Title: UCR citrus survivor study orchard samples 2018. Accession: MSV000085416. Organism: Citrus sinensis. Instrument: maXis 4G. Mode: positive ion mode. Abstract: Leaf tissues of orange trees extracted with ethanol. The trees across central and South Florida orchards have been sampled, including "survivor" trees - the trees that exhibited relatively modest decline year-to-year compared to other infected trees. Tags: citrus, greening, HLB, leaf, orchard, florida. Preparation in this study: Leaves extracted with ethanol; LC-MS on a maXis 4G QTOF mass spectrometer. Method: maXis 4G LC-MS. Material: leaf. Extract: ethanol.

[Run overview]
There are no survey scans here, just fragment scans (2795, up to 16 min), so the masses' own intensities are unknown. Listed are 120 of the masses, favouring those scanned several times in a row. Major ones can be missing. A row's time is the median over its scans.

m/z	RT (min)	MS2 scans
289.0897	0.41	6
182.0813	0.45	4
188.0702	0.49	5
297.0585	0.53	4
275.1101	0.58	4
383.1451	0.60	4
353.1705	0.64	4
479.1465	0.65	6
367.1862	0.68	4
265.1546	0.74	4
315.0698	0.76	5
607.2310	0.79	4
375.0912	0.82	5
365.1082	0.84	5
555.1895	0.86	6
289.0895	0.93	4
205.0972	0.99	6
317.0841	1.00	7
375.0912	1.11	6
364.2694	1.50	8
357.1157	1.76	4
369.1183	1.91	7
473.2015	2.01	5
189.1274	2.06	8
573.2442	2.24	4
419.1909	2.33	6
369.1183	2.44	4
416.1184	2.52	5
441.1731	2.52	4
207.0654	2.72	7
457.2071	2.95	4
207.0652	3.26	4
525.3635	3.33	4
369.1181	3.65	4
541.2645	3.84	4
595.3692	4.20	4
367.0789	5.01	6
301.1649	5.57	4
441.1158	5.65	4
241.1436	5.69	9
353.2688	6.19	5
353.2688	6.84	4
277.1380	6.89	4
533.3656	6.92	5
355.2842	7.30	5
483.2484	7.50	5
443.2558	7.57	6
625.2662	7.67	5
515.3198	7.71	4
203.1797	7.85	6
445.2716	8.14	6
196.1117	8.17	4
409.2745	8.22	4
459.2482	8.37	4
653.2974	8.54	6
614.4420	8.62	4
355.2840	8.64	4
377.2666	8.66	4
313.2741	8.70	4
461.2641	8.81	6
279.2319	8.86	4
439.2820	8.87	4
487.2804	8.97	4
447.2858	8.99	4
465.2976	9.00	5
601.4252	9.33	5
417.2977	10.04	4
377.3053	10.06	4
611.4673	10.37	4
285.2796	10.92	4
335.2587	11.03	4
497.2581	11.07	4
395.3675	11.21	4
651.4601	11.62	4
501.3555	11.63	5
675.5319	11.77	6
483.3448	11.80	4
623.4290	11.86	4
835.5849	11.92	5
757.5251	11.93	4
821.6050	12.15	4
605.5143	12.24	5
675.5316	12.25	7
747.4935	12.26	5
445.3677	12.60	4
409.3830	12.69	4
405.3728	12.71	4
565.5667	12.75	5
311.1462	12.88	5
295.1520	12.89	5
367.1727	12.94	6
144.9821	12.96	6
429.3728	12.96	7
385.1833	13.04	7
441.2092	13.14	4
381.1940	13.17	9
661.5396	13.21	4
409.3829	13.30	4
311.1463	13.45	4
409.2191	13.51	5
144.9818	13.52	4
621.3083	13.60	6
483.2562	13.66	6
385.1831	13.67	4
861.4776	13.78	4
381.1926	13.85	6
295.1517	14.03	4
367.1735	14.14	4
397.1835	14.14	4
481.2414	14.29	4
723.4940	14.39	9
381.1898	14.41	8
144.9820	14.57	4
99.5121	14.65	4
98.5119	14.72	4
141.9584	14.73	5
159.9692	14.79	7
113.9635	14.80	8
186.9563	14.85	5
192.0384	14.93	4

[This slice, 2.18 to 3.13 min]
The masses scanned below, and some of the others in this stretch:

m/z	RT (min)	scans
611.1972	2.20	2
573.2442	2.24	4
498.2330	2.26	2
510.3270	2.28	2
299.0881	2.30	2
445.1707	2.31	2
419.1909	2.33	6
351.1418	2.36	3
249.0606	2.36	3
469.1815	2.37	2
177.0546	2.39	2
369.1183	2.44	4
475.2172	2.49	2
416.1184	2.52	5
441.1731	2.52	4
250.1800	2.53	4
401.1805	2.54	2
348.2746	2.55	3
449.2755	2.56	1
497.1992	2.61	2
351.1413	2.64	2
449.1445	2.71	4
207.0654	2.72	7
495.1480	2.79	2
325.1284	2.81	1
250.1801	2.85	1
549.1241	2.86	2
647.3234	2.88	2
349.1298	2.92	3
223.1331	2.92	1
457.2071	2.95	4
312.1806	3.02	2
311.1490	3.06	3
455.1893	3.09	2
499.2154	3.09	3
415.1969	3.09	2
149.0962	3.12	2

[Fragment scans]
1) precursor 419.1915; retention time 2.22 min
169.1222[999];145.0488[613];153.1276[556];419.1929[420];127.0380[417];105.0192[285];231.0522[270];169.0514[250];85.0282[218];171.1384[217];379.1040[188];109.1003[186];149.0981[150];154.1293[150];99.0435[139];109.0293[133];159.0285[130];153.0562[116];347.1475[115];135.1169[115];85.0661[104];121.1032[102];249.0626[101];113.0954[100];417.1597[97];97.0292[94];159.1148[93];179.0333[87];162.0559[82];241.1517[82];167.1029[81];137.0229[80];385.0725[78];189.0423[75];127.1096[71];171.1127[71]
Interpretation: Likely formula C19H30O10 ([M+H]+, ion C19H31O10+). A better scan would help confirm this.
Annotated peaks: 419.1929 precursor; 347.1475 C19H23O6+; 179.0333 C9H7O4+; 171.1384 C10H19O2+; 169.1222 C10H17O2+; 159.0285 C6H7O5+; 153.1276 C10H17O+; 145.0488 C6H9O4+; 137.0229 C7H5O3+; 135.1169 C10H15+; 127.0380 C6H7O3+; 113.0954 C7H13O+; 109.1003 C8H13+; 99.0435 C5H7O2+; 97.0292 C5H5O2+; 85.0282 C4H5O2+

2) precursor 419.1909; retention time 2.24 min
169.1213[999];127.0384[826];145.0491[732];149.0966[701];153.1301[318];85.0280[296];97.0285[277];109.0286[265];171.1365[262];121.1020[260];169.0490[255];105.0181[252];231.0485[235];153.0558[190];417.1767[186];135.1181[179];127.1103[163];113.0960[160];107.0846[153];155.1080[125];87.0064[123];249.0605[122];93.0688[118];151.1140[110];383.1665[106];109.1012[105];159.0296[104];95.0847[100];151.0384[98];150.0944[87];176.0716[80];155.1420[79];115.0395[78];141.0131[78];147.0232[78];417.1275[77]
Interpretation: Likely formula C19H30O10 ([M+H]+, ion C19H31O10+).
Annotated peaks: 249.0605 C9H13O8+; 231.0485 C9H11O7+; 169.1213 C10H17O2+; 169.0490 C8H9O4+; 155.1420 C10H19O+; 151.0384 C8H7O3+; 149.0966 C10H13O+; 145.0491 C6H9O4+; 127.0384 C6H7O3+; 115.0395 C5H7O3+; 113.0960 C7H13O+; 109.1012 C8H13+; 109.0286 C6H5O2+; 107.0846 C8H11+; 105.0181 C3H5O4+; 97.0285 C5H5O2+; 95.0847 C7H11+; 93.0688 C7H9+; 85.0280 C4H5O2+

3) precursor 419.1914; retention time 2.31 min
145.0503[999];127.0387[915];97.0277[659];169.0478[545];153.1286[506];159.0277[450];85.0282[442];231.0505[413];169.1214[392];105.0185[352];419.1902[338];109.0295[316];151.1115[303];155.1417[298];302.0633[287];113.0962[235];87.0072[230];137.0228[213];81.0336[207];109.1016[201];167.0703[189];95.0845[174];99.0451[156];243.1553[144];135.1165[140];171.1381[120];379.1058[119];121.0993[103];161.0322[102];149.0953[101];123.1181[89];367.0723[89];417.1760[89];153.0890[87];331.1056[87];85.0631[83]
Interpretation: Likely formula C19H30O10 ([M+H]+, ion C19H31O10+).
Annotated peaks: 419.1902 precursor; 302.0633 C12H14O9+•; 171.1381 C10H19O2+; 169.1214 C10H17O2+; 167.0703 C9H11O3+; 159.0277 C6H7O5+; 151.1115 C10H15O+; 149.0953 C10H13O+; 137.0228 C7H5O3+; 135.1165 C10H15+; 127.0387 C6H7O3+; 113.0962 C7H13O+; 109.1016 C8H13+; 105.0185 C3H5O4+; 97.0277 C5H5O2+; 95.0845 C7H11+; 87.0072 C3H3O3+; 85.0282 C4H5O2+; 81.0336 C5H5O+

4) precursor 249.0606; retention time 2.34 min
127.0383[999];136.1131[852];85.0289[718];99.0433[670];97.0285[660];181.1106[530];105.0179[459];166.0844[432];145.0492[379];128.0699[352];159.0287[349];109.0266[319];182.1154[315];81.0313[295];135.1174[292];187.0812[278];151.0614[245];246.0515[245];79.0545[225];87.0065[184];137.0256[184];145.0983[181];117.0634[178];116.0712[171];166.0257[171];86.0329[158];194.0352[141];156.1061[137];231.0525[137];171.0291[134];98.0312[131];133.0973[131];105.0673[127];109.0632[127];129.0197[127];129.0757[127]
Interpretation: Best ion formula, uncertain: C9H13O8+.

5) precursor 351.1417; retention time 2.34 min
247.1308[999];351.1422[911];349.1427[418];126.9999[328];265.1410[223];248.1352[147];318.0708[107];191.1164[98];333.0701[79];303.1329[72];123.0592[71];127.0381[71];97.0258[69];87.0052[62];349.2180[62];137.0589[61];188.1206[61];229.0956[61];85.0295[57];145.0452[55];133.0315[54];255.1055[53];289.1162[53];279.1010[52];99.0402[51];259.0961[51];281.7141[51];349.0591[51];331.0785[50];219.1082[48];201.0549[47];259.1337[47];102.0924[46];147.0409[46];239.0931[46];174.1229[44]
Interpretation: Likely formula C16H24O7 ([M+Na]+, ion C16H24NaO7+).
Annotated peaks: 351.1422 precursor; 265.1410 C13H22NaO4+ (C3H2O3 lost); 259.0961 C15H15O4+; 247.1308 C13H20NaO3+; 147.0409 C7H8NaO2+; 137.0589 C8H9O2+; 127.0381 C6H7O3+; 126.9999 C3H4NaO4+; 97.0258 C3H6NaO2+; 87.0052 CH4NaO3+

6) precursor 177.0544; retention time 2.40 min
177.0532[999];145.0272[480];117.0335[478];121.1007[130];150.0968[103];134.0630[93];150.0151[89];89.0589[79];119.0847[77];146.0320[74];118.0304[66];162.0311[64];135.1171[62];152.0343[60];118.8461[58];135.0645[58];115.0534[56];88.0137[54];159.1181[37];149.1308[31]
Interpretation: Likely formula C10H8O3 ([M+H]+, ion C10H9O3+).
Annotated peaks: 177.0532 precursor; 162.0311 C9H6O3+•; 145.0272 C9H5O2+ (CH4O lost); 117.0335 C8H5O+ (C2H4O2 lost); 115.0534 C9H7+ (CH2O3 lost)

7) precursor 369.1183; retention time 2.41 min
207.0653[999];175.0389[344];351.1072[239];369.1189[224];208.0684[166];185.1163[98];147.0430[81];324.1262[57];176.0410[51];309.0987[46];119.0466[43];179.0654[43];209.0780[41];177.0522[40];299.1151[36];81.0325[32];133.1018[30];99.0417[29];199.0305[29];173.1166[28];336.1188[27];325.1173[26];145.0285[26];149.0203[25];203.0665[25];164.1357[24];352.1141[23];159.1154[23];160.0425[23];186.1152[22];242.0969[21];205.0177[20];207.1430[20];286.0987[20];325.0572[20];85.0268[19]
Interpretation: The ion is C17H21O9+. Likely class: Cinnamic acids and derivatives.
Annotated peaks: 369.1189 precursor; 351.1072 C17H19O8+ (H2O lost); 207.0653 C11H11O4+; 185.1163 C10H17O3+; 175.0389 C10H7O3+; 147.0430 C9H7O2+

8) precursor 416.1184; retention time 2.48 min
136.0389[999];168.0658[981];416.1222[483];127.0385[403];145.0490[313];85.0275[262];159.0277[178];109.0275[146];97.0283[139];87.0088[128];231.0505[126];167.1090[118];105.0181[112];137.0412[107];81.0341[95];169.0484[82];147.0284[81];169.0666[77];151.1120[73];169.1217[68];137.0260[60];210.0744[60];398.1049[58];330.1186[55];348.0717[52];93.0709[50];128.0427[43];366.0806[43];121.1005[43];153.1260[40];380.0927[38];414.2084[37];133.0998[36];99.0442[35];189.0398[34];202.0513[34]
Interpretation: Likely formula C17H21NO11 ([M+H]+, ion C17H22NO11+).
Annotated peaks: 416.1222 precursor; 366.0806 C16H16NO9+; 348.0717 C16H14NO8+; 330.1186 C14H20NO8+ (C3H2O3 lost); 231.0505 C9H11O7+; 169.1217 C10H17O2+; 169.0484 C8H9O4+; 168.0658 C8H10NO3+; 159.0277 C6H7O5+; 151.1120 C10H15O+; 147.0284 C5H7O5+; 145.0490 C6H9O4+; 136.0389 C7H6NO2+; 127.0385 C6H7O3+; 121.1005 C9H13+; 109.0275 C6H5O2+; 105.0181 C3H5O4+; 97.0283 C5H5O2+; 85.0275 C4H5O2+; 81.0341 C5H5O+

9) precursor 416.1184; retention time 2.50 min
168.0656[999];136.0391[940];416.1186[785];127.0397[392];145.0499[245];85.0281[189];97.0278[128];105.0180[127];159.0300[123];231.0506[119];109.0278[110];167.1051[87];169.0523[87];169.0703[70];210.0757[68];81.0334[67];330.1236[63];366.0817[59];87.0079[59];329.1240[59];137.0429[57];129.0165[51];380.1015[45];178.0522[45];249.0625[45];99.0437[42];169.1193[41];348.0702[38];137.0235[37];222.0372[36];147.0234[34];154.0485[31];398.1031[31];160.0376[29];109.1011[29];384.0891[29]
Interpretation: Likely formula C17H21NO11 ([M+H]+, ion C17H22NO11+).
Annotated peaks: 416.1186 precursor; 366.0817 C16H16NO9+; 210.0757 C10H12NO4+; 168.0656 C8H10NO3+; 145.0499 C6H9O4+; 136.0391 C7H6NO2+; 127.0397 C6H7O3+; 109.0278 C6H5O2+; 105.0180 C3H5O4+; 99.0437 C5H7O2+; 97.0278 C5H5O2+; 87.0079 C3H3O3+; 85.0281 C4H5O2+; 81.0334 C5H5O+

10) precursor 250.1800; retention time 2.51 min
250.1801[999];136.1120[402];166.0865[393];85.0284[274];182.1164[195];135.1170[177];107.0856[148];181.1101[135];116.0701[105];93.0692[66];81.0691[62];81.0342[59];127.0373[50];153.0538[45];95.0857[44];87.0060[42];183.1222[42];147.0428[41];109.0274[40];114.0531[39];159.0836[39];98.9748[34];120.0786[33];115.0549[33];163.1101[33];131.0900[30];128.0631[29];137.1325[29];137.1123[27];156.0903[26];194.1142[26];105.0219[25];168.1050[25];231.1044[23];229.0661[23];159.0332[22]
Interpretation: Likely formula C15H23NO2 ([M+H]+, ion C15H24NO2+).
Annotated peaks: 250.1801 precursor; 182.1164 C10H16NO2+ (C5H8 lost); 181.1101 C10H15NO2+•; 166.0865 C9H12NO2+ (C6H12 lost); 137.1325 C10H17+; 136.1120 C9H14N+; 135.1170 C10H15+; 116.0701 C5H10NO2+; 115.0549 C9H7+; 109.0274 C6H5O2+; 107.0856 C8H11+; 95.0857 C7H11+; 93.0692 C7H9+; 85.0284 C4H5O2+; 81.0691 C6H9+; 81.0342 C5H5O+

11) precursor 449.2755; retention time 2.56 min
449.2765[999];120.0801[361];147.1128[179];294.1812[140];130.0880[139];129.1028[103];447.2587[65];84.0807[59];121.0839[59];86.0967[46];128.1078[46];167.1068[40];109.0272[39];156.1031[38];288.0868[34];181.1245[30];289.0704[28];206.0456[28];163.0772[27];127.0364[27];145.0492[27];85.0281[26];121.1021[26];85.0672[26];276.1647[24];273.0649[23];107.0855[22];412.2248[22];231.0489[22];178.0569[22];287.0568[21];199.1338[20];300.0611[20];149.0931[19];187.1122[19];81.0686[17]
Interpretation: Likely formula C23H36N4O5 ([M+H]+, ion C23H37N4O5+). Likely class: Polypeptides.
Candidates for C23H36N4O5 [M+H]+, with the chance of each: CCC(C)C(NC(C)=O)C(=O)NC(Cc1ccccc1)C(=O)NC(CCCCN)C(=O)O (in silico) 12%; CC(=O)NC(CC(C)C)C(=O)NC(Cc1ccccc1)C(=O)NC(CCCCN)C(=O)O (in silico) 8%; none of these 80%
Annotated peaks: 449.2765 precursor; 294.1812 C15H24N3O3+; 187.1122 C13H15O+; 167.1068 C10H15O2+; 147.1128 C6H15N2O2+; 145.0492 C6H9O4+; 129.1028 C6H13N2O+; 120.0801 C8H10N+; 107.0855 C8H11+; 86.0967 C5H12N+; 85.0281 C4H5O2+; 84.0807 C5H10N+

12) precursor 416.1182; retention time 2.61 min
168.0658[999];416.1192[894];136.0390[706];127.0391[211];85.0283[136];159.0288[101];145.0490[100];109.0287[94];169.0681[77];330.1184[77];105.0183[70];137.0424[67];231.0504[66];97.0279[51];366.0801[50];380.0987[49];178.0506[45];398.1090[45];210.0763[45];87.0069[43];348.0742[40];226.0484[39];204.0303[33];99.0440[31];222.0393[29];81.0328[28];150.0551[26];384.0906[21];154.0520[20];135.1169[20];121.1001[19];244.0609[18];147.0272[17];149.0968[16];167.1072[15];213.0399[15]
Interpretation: Likely formula C17H21NO11 ([M+H]+, ion C17H22NO11+).
Annotated peaks: 416.1192 precursor; 366.0801 C16H16NO9+; 330.1184 C14H20NO8+ (C3H2O3 lost); 231.0504 C9H11O7+; 210.0763 C10H12NO4+; 168.0658 C8H10NO3+; 159.0288 C6H7O5+; 145.0490 C6H9O4+; 136.0390 C7H6NO2+; 127.0391 C6H7O3+; 109.0287 C6H5O2+; 105.0183 C3H5O4+; 97.0279 C5H5O2+; 87.0069 C3H3O3+; 85.0283 C4H5O2+

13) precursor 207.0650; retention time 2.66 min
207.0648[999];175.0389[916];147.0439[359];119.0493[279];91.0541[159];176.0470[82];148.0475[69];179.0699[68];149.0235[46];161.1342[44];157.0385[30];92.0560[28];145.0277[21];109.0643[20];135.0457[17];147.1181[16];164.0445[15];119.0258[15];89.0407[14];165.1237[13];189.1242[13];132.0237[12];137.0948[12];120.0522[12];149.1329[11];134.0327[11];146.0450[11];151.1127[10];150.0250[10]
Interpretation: The ion is C11H11O4+.
Annotated peaks: 207.0648 precursor; 179.0699 C10H11O3+ (CO lost); 175.0389 C10H7O3+ (CH4O lost); 149.0235 C8H5O3+ (C3H6O lost); 147.0439 C9H7O2+ (C2H4O2 lost); 119.0493 C8H7O+ (C3H4O3 lost); 91.0541 C7H7+

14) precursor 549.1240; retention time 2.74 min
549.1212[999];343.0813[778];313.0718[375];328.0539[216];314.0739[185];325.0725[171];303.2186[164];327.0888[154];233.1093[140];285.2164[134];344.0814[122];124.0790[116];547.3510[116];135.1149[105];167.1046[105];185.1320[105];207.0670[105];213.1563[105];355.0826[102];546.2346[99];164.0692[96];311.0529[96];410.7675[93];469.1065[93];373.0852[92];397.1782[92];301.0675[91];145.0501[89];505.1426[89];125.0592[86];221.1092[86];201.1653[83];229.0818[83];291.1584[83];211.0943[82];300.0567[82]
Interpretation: Best ion formula, uncertain: C25H25O14+. A better scan would help confirm this.

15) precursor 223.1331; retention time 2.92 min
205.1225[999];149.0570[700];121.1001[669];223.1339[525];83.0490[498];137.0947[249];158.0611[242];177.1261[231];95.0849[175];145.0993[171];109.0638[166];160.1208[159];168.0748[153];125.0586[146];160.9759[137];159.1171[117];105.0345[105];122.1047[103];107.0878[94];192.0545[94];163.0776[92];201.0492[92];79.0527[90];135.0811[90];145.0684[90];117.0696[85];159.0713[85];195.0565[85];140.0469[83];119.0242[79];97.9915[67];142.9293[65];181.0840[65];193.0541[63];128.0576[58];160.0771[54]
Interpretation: The ion is C13H19O3+.
Candidates for C13H18O3 [M+H]+, with the chance of each: CC1=CCC(C2(C)OC(=O)C=C(C)O2)CC1 14%; Harzianolide, CC=CC=CCC1=C(CC(C)O)C(=O)OC1 6%; CC1=CC=C2OC(C)(O1)C(=O)CCC2(C)C 3%; none of these 77%
Annotated peaks: 223.1339 precursor; 205.1225 C13H17O2+ (H2O lost); 177.1261 C12H17O+ (CH2O2 lost); 159.1171 C12H15+ (CH2O2 + H2O lost); 135.0811 C9H11O+ (C4H8O2 lost); 125.0586 C7H9O2+ (C6H10O lost); 121.1001 C9H13+; 117.0696 C9H9+; 109.0638 C7H9O+; 95.0849 C7H11+; 83.0490 C5H7O+

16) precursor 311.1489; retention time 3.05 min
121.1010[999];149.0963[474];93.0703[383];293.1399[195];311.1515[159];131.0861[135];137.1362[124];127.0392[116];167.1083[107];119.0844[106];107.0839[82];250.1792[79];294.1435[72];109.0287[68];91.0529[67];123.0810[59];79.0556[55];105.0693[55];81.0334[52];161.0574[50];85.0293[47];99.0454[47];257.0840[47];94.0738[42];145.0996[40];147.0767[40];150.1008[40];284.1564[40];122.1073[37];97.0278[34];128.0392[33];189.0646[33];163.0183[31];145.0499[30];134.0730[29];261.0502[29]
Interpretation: The ion is C16H23O6+.
Annotated peaks: 311.1515 precursor; 149.0963 C10H13O+; 131.0861 C10H11+; 127.0392 C6H7O3+; 123.0810 C8H11O+; 121.1010 C9H13+; 119.0844 C9H11+; 109.0287 C6H5O2+; 105.0693 C8H9+; 93.0703 C7H9+; 81.0334 C5H5O+

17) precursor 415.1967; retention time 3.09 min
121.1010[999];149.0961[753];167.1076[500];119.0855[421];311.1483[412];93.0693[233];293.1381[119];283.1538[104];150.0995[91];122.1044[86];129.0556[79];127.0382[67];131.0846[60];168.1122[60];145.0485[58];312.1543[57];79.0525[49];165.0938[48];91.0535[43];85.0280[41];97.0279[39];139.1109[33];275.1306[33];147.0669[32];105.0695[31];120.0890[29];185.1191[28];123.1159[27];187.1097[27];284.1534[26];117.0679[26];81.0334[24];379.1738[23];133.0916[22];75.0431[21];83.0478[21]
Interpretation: The ion is C20H31O9+.
Annotated peaks: 311.1483 C16H23O6+; 293.1381 C16H21O5+; 283.1538 C15H23O5+; 149.0961 C10H13O+; 145.0485 C6H9O4+; 131.0846 C10H11+; 127.0382 C6H7O3+; 121.1010 C9H13+; 119.0855 C9H11+; 93.0693 C7H9+; 91.0535 C7H7+; 85.0280 C4H5O2+

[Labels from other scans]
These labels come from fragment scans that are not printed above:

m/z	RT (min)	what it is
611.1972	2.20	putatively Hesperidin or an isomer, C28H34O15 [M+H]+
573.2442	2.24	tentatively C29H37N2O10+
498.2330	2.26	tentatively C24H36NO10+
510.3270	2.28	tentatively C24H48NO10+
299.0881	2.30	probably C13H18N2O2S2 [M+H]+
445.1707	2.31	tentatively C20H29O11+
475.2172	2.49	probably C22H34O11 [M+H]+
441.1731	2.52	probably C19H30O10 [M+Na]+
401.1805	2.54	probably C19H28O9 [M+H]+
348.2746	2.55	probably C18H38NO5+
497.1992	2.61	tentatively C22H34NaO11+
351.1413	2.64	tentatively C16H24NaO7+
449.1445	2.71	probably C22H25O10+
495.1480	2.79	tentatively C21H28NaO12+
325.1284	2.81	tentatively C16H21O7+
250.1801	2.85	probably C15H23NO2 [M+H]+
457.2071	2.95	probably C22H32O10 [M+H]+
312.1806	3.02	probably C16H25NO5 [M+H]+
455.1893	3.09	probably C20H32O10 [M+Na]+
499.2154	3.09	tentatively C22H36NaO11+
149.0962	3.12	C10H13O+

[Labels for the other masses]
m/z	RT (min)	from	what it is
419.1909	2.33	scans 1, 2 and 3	probably C19H30O10 [M+H]+
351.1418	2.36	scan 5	probably C16H24O7 [M+Na]+
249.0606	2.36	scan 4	tentatively C9H13O8+
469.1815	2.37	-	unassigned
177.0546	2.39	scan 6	probably C10H8O3 [M+H]+
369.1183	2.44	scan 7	C17H21O9+
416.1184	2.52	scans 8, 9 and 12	probably C17H21NO11 [M+H]+
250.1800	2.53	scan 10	probably C15H23NO2 [M+H]+
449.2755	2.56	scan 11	probably C23H36N4O5 [M+H]+
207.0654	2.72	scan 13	C11H11O4+
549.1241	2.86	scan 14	tentatively C25H25O14+
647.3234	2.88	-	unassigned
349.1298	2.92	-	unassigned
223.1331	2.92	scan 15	C13H19O3+
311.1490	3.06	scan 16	C16H23O6+
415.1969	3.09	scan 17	C20H31O9+